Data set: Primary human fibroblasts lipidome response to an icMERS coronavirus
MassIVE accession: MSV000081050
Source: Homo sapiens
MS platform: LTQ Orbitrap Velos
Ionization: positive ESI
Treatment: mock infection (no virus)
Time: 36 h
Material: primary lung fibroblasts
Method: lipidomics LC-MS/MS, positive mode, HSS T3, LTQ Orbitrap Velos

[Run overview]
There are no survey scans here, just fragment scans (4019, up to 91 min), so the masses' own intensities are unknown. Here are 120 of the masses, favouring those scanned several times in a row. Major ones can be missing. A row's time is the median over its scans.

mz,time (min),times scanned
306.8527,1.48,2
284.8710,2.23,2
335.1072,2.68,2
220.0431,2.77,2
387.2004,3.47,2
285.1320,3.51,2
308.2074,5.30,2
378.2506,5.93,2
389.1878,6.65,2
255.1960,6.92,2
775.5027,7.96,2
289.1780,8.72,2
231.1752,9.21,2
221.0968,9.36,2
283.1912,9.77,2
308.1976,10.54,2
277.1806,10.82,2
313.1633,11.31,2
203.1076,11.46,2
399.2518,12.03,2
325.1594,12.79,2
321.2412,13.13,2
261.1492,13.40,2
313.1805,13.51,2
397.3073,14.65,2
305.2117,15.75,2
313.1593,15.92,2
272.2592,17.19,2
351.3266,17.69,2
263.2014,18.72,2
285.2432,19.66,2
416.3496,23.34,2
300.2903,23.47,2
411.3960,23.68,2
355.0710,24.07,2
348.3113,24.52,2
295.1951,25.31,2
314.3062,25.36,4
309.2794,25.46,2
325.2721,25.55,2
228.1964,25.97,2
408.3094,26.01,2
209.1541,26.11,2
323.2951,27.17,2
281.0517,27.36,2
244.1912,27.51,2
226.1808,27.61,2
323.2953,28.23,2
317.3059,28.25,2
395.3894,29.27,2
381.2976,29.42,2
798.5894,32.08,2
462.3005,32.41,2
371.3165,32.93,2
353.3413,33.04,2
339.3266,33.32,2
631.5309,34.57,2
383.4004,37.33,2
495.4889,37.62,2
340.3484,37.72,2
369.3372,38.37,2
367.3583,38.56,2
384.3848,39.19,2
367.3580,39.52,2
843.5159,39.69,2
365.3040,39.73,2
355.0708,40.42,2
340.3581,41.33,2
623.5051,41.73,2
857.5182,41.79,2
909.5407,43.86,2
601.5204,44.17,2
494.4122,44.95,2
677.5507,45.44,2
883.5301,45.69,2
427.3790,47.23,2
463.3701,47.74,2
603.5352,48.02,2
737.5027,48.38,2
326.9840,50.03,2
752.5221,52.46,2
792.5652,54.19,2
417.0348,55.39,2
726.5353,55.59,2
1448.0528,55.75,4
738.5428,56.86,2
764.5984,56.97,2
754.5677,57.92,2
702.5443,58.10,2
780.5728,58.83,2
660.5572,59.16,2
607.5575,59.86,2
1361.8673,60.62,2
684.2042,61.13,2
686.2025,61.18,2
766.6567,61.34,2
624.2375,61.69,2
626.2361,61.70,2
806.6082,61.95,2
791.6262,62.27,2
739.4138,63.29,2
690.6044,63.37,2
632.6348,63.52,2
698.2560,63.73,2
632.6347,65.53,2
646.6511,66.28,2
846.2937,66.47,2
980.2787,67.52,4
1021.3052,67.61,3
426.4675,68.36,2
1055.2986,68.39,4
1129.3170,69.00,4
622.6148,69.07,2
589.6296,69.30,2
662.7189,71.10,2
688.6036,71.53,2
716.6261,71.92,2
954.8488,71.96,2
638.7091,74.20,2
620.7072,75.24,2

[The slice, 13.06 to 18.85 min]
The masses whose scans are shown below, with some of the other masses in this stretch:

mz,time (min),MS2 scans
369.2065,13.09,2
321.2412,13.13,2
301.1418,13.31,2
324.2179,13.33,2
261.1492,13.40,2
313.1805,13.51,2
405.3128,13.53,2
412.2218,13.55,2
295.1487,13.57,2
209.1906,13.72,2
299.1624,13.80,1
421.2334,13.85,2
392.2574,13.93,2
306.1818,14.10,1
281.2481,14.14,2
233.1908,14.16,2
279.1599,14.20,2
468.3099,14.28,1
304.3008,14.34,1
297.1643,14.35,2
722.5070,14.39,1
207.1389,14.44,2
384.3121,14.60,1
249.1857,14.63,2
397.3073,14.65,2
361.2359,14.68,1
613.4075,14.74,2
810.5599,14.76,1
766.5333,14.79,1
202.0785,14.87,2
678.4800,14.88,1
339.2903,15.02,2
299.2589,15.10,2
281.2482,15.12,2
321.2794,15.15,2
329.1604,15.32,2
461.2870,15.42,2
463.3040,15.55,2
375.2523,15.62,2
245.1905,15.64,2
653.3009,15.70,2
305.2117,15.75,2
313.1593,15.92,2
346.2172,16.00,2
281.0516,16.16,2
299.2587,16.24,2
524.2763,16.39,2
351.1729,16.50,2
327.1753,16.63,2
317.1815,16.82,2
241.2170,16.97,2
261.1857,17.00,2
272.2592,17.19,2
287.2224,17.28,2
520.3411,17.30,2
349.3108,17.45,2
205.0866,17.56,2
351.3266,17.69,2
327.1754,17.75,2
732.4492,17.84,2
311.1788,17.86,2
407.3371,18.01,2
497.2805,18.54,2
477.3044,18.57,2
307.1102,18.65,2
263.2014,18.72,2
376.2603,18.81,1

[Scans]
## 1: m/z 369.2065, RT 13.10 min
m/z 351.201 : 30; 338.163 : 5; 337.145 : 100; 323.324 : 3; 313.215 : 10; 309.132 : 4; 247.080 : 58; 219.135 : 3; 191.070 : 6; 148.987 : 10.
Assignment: Composition C23H29O4+; not identified further. This scan alone may not settle the call. Some main peaks are unassigned, so the spectrum may be mixed.

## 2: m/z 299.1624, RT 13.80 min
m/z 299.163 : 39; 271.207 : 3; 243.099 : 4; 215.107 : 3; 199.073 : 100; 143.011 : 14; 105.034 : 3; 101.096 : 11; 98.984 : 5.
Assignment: [M+H]+ of C12H27O6P; best candidate, uncertain: Bis(2-butoxyethyl) hydrogen phosphate, CCCCOCCOP(=O)(O)OCCOCCCC. (p = 0.52). Class: Organic phosphoric acids and derivatives.
Peak assignments:
  m/z 98.984 H4O4P+
  m/z 101.096 C6H13O+
  m/z 143.011 C2H8O5P+
  m/z 199.073 C6H16O5P+
  m/z 299.163 precursor
Possible structures for C12H27O6P [M+H]+ (probability):
  Bis(2-butoxyethyl) hydrogen phosphate, CCCCOCCOP(=O)(O)OCCOCCCC (0.52)
  bis(1-butoxyethyl) hydrogen phosphate, CCCCOC(C)OP(=O)(O)OC(C)OCCCC (0.03)
  something else (0.45)

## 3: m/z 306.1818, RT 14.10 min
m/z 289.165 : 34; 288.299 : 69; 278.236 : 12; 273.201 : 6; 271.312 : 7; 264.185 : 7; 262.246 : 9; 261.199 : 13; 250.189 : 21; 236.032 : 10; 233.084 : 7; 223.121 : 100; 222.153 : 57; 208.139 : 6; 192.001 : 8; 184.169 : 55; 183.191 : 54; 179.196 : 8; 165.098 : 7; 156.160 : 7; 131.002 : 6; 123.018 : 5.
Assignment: Tentative composition C16H24N3O3+. Some main peaks are unassigned, so the spectrum may be mixed.

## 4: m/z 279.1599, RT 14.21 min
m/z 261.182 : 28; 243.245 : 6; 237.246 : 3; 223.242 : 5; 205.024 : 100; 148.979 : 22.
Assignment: Composition C16H23O4+; not identified further. This scan alone may not settle the call. Some main peaks are unassigned, so the spectrum may be mixed.

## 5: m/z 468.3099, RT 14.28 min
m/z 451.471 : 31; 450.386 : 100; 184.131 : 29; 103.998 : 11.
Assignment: Tentative composition C22H47NO7P+. Some main peaks are unassigned, so the spectrum may be mixed.

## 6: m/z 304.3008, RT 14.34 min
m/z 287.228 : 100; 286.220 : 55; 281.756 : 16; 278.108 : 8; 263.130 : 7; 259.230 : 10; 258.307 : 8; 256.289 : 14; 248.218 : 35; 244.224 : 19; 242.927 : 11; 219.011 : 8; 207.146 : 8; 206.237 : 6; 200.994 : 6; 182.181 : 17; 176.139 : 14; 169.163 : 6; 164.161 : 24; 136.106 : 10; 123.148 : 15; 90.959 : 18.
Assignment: Composition C21H38N+; not identified further. This scan alone may not settle the call. Some main peaks are unassigned, so the spectrum may be mixed.

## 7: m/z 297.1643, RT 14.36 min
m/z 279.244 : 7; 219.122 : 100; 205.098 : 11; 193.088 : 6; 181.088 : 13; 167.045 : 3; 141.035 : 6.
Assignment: Composition C23H21+; not identified further. This scan alone may not settle the call. Some main peaks are unassigned, so the spectrum may be mixed.

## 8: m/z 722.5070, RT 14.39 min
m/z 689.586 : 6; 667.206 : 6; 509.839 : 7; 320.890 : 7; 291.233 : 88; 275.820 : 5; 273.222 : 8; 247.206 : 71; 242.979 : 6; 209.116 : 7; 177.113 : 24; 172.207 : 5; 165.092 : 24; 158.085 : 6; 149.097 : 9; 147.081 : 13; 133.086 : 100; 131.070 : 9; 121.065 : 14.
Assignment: Tentatively CCCCCCCCCc1ccc(OCCOCCOCCOCCOCCOCCOCCOCCOCCOCCOCCO)cc1 or a related isomer (C37H68O12, [M+NH4]+). (p = 0.52).
Peak assignments:
  m/z 121.065 C8H9O+
  m/z 131.070 C6H11O3+
  m/z 133.086 C6H13O3+
  m/z 147.081 C10H11O+
  m/z 165.092 C10H13O2+
  m/z 177.113 C8H17O4+
  m/z 247.206 C17H27O+
  m/z 273.222 C19H29O+
  m/z 291.233 C19H31O2+
Possible structures for C37H68O12 [M+NH4]+ (probability):
  CCCCCCCCCc1ccc(OCCOCCOCCOCCOCCOCCOCCOCCOCCOCCOCCO)cc1 (0.39)
  CCCCCCC(C)(C)c1ccc(OCCOCCOCCOCCOCCOCCOCCOCCOCCOCCOCCO)cc1 (0.05)
  CCC(C)CCC(CC)c1ccc(OCCOCCOCCOCCOCCOCCOCCOCCOCCOCCOCCO)cc1 (0.05)
  CCCCCC(C)(CC)c1ccc(OCCOCCOCCOCCOCCOCCOCCOCCOCCOCCOCCO)cc1 (0.04)
  something else (0.47)

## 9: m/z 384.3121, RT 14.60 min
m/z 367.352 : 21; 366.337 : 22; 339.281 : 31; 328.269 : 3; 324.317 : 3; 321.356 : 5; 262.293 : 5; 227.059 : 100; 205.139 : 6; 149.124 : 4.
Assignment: Composition C22H42NO4+; not identified further. This scan alone may not settle the call. Some main peaks are unassigned, so the spectrum may be mixed.

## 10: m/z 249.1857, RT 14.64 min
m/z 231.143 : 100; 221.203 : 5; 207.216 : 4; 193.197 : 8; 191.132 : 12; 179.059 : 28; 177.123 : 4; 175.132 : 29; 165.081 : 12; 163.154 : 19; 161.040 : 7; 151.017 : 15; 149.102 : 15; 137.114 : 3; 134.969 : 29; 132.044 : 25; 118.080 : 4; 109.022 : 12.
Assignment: Composition C16H25O2+; not identified further. This scan alone may not settle the call. Some main peaks are unassigned, so the spectrum may be mixed.

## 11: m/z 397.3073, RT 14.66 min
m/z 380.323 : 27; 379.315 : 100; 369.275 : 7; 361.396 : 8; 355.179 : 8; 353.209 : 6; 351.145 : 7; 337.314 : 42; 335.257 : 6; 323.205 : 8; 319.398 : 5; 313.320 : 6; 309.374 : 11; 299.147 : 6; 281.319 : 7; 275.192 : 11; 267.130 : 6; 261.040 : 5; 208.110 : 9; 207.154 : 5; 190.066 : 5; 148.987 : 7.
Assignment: Tentative composition C22H41N2O4+. This scan alone may not settle the call. Some main peaks are unassigned, so the spectrum may be mixed.

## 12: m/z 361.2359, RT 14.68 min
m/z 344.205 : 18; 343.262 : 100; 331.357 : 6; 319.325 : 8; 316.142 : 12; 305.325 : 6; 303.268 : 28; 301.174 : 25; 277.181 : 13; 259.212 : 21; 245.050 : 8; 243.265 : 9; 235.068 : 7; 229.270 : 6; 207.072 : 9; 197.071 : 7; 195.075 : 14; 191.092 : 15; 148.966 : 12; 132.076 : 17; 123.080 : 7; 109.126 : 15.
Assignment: Tentative composition C20H34NaO4+. Another ion of the same compound would help confirm this. Some main peaks are unassigned, so the spectrum may be mixed.

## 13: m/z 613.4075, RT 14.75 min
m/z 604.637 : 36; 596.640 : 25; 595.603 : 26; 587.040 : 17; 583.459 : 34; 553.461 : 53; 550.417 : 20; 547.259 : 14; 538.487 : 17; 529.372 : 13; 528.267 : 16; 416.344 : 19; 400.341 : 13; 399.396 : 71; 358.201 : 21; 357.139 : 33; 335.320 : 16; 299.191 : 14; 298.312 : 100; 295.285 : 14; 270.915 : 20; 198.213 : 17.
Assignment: Tentative composition C32H57N2O9+. This scan alone may not settle the call.

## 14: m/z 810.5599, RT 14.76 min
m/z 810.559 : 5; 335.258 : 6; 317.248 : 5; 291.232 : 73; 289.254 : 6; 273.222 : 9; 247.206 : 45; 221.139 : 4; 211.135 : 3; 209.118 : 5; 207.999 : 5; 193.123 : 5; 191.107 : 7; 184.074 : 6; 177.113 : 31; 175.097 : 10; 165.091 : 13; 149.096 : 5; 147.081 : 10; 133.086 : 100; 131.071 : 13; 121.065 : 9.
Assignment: Tentatively CCCCCCCCCc1ccc(OCCOCCOCCOCCOCCOCCOCCOCCOCCOCCOCCOCCOCCO)cc1 or a related isomer (C41H76O14, [M+NH4]+). (p = 0.53).
Peak assignments:
  m/z 121.065 C8H9O+
  m/z 131.071 C6H11O3+
  m/z 133.086 C6H13O3+
  m/z 147.081 C10H11O+
  m/z 149.096 C10H13O+
  m/z 165.091 C10H13O2+
  m/z 175.097 C8H15O4+
  m/z 177.113 C8H17O4+
  m/z 191.107 C12H15O2+
  m/z 193.123 C12H17O2+
  m/z 209.118 C12H17O3+
  m/z 221.139 C10H21O5+
  m/z 247.206 C17H27O+
  m/z 273.222 C19H29O+
  m/z 289.254 C20H33O+
  m/z 291.232 C19H31O2+
  m/z 317.248 C21H33O2+
  m/z 335.258 C21H35O3+
  m/z 810.559 precursor
Possible structures for C41H76O14 [M+NH4]+ (probability):
  CCCCCCCCCc1ccc(OCCOCCOCCOCCOCCOCCOCCOCCOCCOCCOCCOCCOCCO)cc1 (0.38)
  CCC(C)CCC(CC)c1ccc(OCCOCCOCCOCCOCCOCCOCCOCCOCCOCCOCCOCCOCCO)cc1 (0.06)
  CCCCCCC(C)(C)c1ccc(OCCOCCOCCOCCOCCOCCOCCOCCOCCOCCOCCOCCOCCO)cc1 (0.05)
  CCCCCC(C)(CC)c1ccc(OCCOCCOCCOCCOCCOCCOCCOCCOCCOCCOCCOCCOCCO)cc1 (0.04)
  something else (0.47)

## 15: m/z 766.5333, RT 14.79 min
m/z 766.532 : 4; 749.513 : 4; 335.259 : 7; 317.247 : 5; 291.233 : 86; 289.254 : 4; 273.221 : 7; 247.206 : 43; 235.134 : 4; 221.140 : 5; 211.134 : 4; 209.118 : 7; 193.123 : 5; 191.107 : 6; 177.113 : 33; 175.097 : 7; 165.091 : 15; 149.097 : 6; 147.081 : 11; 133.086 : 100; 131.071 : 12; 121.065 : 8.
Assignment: Tentatively CCCCCCCCCc1ccc(OCCOCCOCCOCCOCCOCCOCCOCCOCCOCCOCCOCCO)cc1 or a related isomer (C39H72O13, [M+NH4]+). (p = 0.53).
Peak assignments:
  m/z 121.065 C8H9O+
  m/z 131.071 C6H11O3+
  m/z 133.086 C6H13O3+
  m/z 147.081 C10H11O+
  m/z 149.097 C10H13O+
  m/z 165.091 C10H13O2+
  m/z 175.097 C8H15O4+
  m/z 177.113 C8H17O4+
  m/z 191.107 C12H15O2+
  m/z 193.123 C12H17O2+
  m/z 209.118 C12H17O3+
  m/z 221.140 C10H21O5+
  m/z 247.206 C17H27O+
  m/z 273.221 C19H29O+
  m/z 289.254 C20H33O+
  m/z 291.233 C19H31O2+
  m/z 335.259 C21H35O3+
  m/z 766.532 precursor
Possible structures for C39H72O13 [M+NH4]+ (probability):
  CCCCCCCCCc1ccc(OCCOCCOCCOCCOCCOCCOCCOCCOCCOCCOCCOCCO)cc1 (0.36)
  CCC(C)CCC(CC)c1ccc(OCCOCCOCCOCCOCCOCCOCCOCCOCCOCCOCCOCCO)cc1 (0.04)
  CCCCCCC(C)(C)c1ccc(OCCOCCOCCOCCOCCOCCOCCOCCOCCOCCOCCOCCO)cc1 (0.03)
  something else (0.57)

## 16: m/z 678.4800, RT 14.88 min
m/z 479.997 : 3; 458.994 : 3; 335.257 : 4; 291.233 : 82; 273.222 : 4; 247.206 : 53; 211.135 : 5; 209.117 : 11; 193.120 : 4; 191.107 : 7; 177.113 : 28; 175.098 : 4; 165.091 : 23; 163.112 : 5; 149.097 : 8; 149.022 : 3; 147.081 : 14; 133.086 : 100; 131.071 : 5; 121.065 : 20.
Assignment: Tentatively CCCCCCCCCc1ccc(OCCOCCOCCOCCOCCOCCOCCOCCOCCOCCO)cc1 or a related isomer (C35H64O11, [M+NH4]+). (p = 0.53). Class: Phenol ethers.
Peak assignments:
  m/z 121.065 C8H9O+
  m/z 131.071 C6H11O3+
  m/z 133.086 C6H13O3+
  m/z 147.081 C10H11O+
  m/z 149.097 C10H13O+
  m/z 163.112 C11H15O+
  m/z 165.091 C10H13O2+
  m/z 177.113 C8H17O4+
  m/z 191.107 C12H15O2+
  m/z 209.117 C12H17O3+
  m/z 247.206 C17H27O+
  m/z 291.233 C19H31O2+
Possible structures for C35H64O11 [M+NH4]+ (probability):
  CCCCCCCCCc1ccc(OCCOCCOCCOCCOCCOCCOCCOCCOCCOCCO)cc1 (0.34)
  CC(C)CC(C)CC(C)c1ccc(OCCOCCOCCOCCOCCOCCOCCOCCOCCOCCO)cc1 (0.06)
  CCC(C)CCC(CC)c1ccc(OCCOCCOCCOCCOCCOCCOCCOCCOCCOCCO)cc1 (0.06)
  CCCCCCC(C)(C)c1ccc(OCCOCCOCCOCCOCCOCCOCCOCCOCCOCCO)cc1 (0.04)
  CC(C)CCCCCCc1ccc(OCCOCCOCCOCCOCCOCCOCCOCCOCCOCCO)cc1 (0.03)
  something else (0.47)

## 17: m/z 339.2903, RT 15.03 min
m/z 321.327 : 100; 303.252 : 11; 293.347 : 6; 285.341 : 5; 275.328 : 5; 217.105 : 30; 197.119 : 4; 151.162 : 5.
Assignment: Composition C21H39O3+; not identified further. This scan alone may not settle the call. Some main peaks are unassigned, so the spectrum may be mixed.

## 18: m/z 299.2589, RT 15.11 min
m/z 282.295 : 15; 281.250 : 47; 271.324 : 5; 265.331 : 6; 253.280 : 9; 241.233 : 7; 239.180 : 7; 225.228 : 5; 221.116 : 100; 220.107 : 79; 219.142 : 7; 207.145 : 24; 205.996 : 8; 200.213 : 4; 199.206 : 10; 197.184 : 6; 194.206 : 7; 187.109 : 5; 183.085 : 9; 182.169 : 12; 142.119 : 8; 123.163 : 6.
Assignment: Tentative composition C18H35O3+. Some main peaks are unassigned, so the spectrum may be mixed.

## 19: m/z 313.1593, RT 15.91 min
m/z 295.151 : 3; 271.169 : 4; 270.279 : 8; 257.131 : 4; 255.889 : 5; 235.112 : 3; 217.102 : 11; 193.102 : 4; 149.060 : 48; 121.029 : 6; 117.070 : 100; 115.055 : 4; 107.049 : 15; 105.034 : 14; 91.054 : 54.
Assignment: Tentative composition C23H21O+. The call may need more than this one scan. (p = 0.64).
Peak assignments:
  m/z 91.054 C7H7+
  m/z 105.034 C7H5O+
  m/z 107.049 C7H7O+
  m/z 115.055 C9H7+
  m/z 117.070 C9H9+
  m/z 217.102 C17H13+ (loss of C6H8O)
Possible structures for C23H20O [M+H]+ (probability):
  1,3,5-triphenylpent-4-en-1-one, O=C(CC(C=Cc1ccccc1)c1ccccc1)c1ccccc1 (0.10)
  something else (0.90)

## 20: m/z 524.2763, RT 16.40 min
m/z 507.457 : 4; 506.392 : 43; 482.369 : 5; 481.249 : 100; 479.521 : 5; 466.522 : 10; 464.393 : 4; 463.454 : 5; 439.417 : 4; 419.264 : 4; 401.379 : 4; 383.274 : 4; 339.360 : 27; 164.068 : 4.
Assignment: Tentative composition C29H38N3O6+. (p = 0.68).
Peak assignments:
  m/z 481.249 C28H35NO6+•

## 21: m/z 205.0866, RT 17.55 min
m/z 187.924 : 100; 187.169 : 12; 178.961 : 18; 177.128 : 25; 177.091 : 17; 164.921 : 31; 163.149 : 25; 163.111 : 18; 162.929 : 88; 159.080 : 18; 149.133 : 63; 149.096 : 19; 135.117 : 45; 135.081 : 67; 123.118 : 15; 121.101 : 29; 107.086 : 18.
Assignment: Tentative composition C12H13O3+. The call may need more than this one scan.

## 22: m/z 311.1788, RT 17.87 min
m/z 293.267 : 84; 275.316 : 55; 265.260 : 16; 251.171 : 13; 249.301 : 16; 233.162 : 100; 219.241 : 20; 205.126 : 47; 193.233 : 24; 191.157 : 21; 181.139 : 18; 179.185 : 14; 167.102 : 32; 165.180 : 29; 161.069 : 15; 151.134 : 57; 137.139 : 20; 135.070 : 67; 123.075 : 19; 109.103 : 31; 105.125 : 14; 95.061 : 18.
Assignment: Low-mass fragments fit 95.061 C5H7N2+.

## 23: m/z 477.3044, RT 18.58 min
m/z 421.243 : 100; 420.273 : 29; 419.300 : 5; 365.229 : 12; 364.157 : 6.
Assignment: Losses from the precursor: C4H8 to 421.243. Formula candidates: C22H46NaO9+, score 0.24.

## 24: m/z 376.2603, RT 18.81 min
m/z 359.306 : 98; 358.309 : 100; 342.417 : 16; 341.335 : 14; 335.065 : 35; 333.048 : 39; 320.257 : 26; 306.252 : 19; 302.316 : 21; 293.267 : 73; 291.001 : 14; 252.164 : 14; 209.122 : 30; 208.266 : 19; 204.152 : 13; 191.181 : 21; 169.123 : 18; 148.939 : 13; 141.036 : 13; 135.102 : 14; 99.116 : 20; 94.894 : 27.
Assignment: Low-mass fragments fit 169.123 C10H17O2+, 135.102 C6H15O3+.

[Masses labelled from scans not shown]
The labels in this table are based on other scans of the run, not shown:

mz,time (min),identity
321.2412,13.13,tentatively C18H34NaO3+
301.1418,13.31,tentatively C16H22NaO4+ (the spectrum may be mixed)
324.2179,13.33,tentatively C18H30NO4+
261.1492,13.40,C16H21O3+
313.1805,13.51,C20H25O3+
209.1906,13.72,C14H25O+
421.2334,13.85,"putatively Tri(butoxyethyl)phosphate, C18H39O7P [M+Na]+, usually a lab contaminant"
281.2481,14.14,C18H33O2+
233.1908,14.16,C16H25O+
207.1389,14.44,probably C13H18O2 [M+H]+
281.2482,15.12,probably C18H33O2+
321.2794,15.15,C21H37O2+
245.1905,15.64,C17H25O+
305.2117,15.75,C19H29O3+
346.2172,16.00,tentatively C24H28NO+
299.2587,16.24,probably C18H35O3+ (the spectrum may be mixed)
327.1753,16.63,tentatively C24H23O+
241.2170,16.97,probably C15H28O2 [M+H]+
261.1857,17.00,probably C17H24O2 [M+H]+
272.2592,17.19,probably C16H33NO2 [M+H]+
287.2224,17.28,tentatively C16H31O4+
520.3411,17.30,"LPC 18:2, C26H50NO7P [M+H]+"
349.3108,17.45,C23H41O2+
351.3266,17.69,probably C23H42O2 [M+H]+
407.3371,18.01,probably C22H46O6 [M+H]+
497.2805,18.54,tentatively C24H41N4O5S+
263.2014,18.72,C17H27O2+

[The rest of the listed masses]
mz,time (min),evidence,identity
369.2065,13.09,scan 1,probably C23H29O4+ (the spectrum may be mixed)
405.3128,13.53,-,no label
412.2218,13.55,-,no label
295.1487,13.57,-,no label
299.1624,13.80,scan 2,"tentatively Bis(2-butoxyethyl) hydrogen phosphate, C12H27O6P [M+H]+, usually a lab contaminant"
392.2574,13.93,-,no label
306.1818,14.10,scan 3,tentatively C16H24N3O3+ (the spectrum may be mixed)
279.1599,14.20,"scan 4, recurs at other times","probably C16H23O4+ (the spectrum may be mixed) (perhaps background, or a peak's tail)"
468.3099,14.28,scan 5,tentatively C22H47NO7P+ (the spectrum may be mixed)
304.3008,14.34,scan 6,probably C21H38N+ (the spectrum may be mixed)
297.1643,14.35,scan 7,probably C23H21+ (the spectrum may be mixed)
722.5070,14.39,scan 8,"tentatively CCCCCCCCCc1ccc(OCCOCCOCCOCCOCCOCCOCCOCCOCCOCCOCCO)cc1 or an isomer, C37H68O12 [M+NH4]+, usually a lab contaminant"
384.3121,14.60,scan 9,probably C22H42NO4+ (the spectrum may be mixed)
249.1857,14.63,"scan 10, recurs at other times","probably C16H25O2+ (the spectrum may be mixed) (perhaps background, or a peak's tail)"
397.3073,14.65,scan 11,tentatively C22H41N2O4+ (the spectrum may be mixed)
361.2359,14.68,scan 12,tentatively C20H34NaO4+ (the spectrum may be mixed)
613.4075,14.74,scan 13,tentatively C32H57N2O9+
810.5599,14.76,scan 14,"tentatively CCCCCCCCCc1ccc(OCCOCCOCCOCCOCCOCCOCCOCCOCCOCCOCCOCCOCCO)cc1 or an isomer, C41H76O14 [M+NH4]+, usually a lab contaminant"
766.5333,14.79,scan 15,"tentatively CCCCCCCCCc1ccc(OCCOCCOCCOCCOCCOCCOCCOCCOCCOCCOCCOCCO)cc1 or an isomer, C39H72O13 [M+NH4]+, usually a lab contaminant"
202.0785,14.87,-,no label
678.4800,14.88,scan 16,"tentatively CCCCCCCCCc1ccc(OCCOCCOCCOCCOCCOCCOCCOCCOCCOCCO)cc1 or an isomer, C35H64O11 [M+NH4]+, usually a lab contaminant"
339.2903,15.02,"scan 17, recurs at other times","probably C21H39O3+ (the spectrum may be mixed) (perhaps background, or a peak's tail)"
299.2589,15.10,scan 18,tentatively C18H35O3+ (the spectrum may be mixed)
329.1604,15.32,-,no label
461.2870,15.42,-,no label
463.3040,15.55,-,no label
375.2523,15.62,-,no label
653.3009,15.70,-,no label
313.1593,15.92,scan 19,tentatively C23H21O+
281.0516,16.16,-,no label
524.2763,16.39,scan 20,tentatively C29H38N3O6+
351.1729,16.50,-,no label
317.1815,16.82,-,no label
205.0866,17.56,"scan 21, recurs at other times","tentatively C12H13O3+ (perhaps background, or a peak's tail)"
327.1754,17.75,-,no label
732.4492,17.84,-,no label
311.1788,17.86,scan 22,no label
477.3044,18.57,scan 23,no label
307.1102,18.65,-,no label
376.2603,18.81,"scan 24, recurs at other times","no label (perhaps background, or a peak's tail)"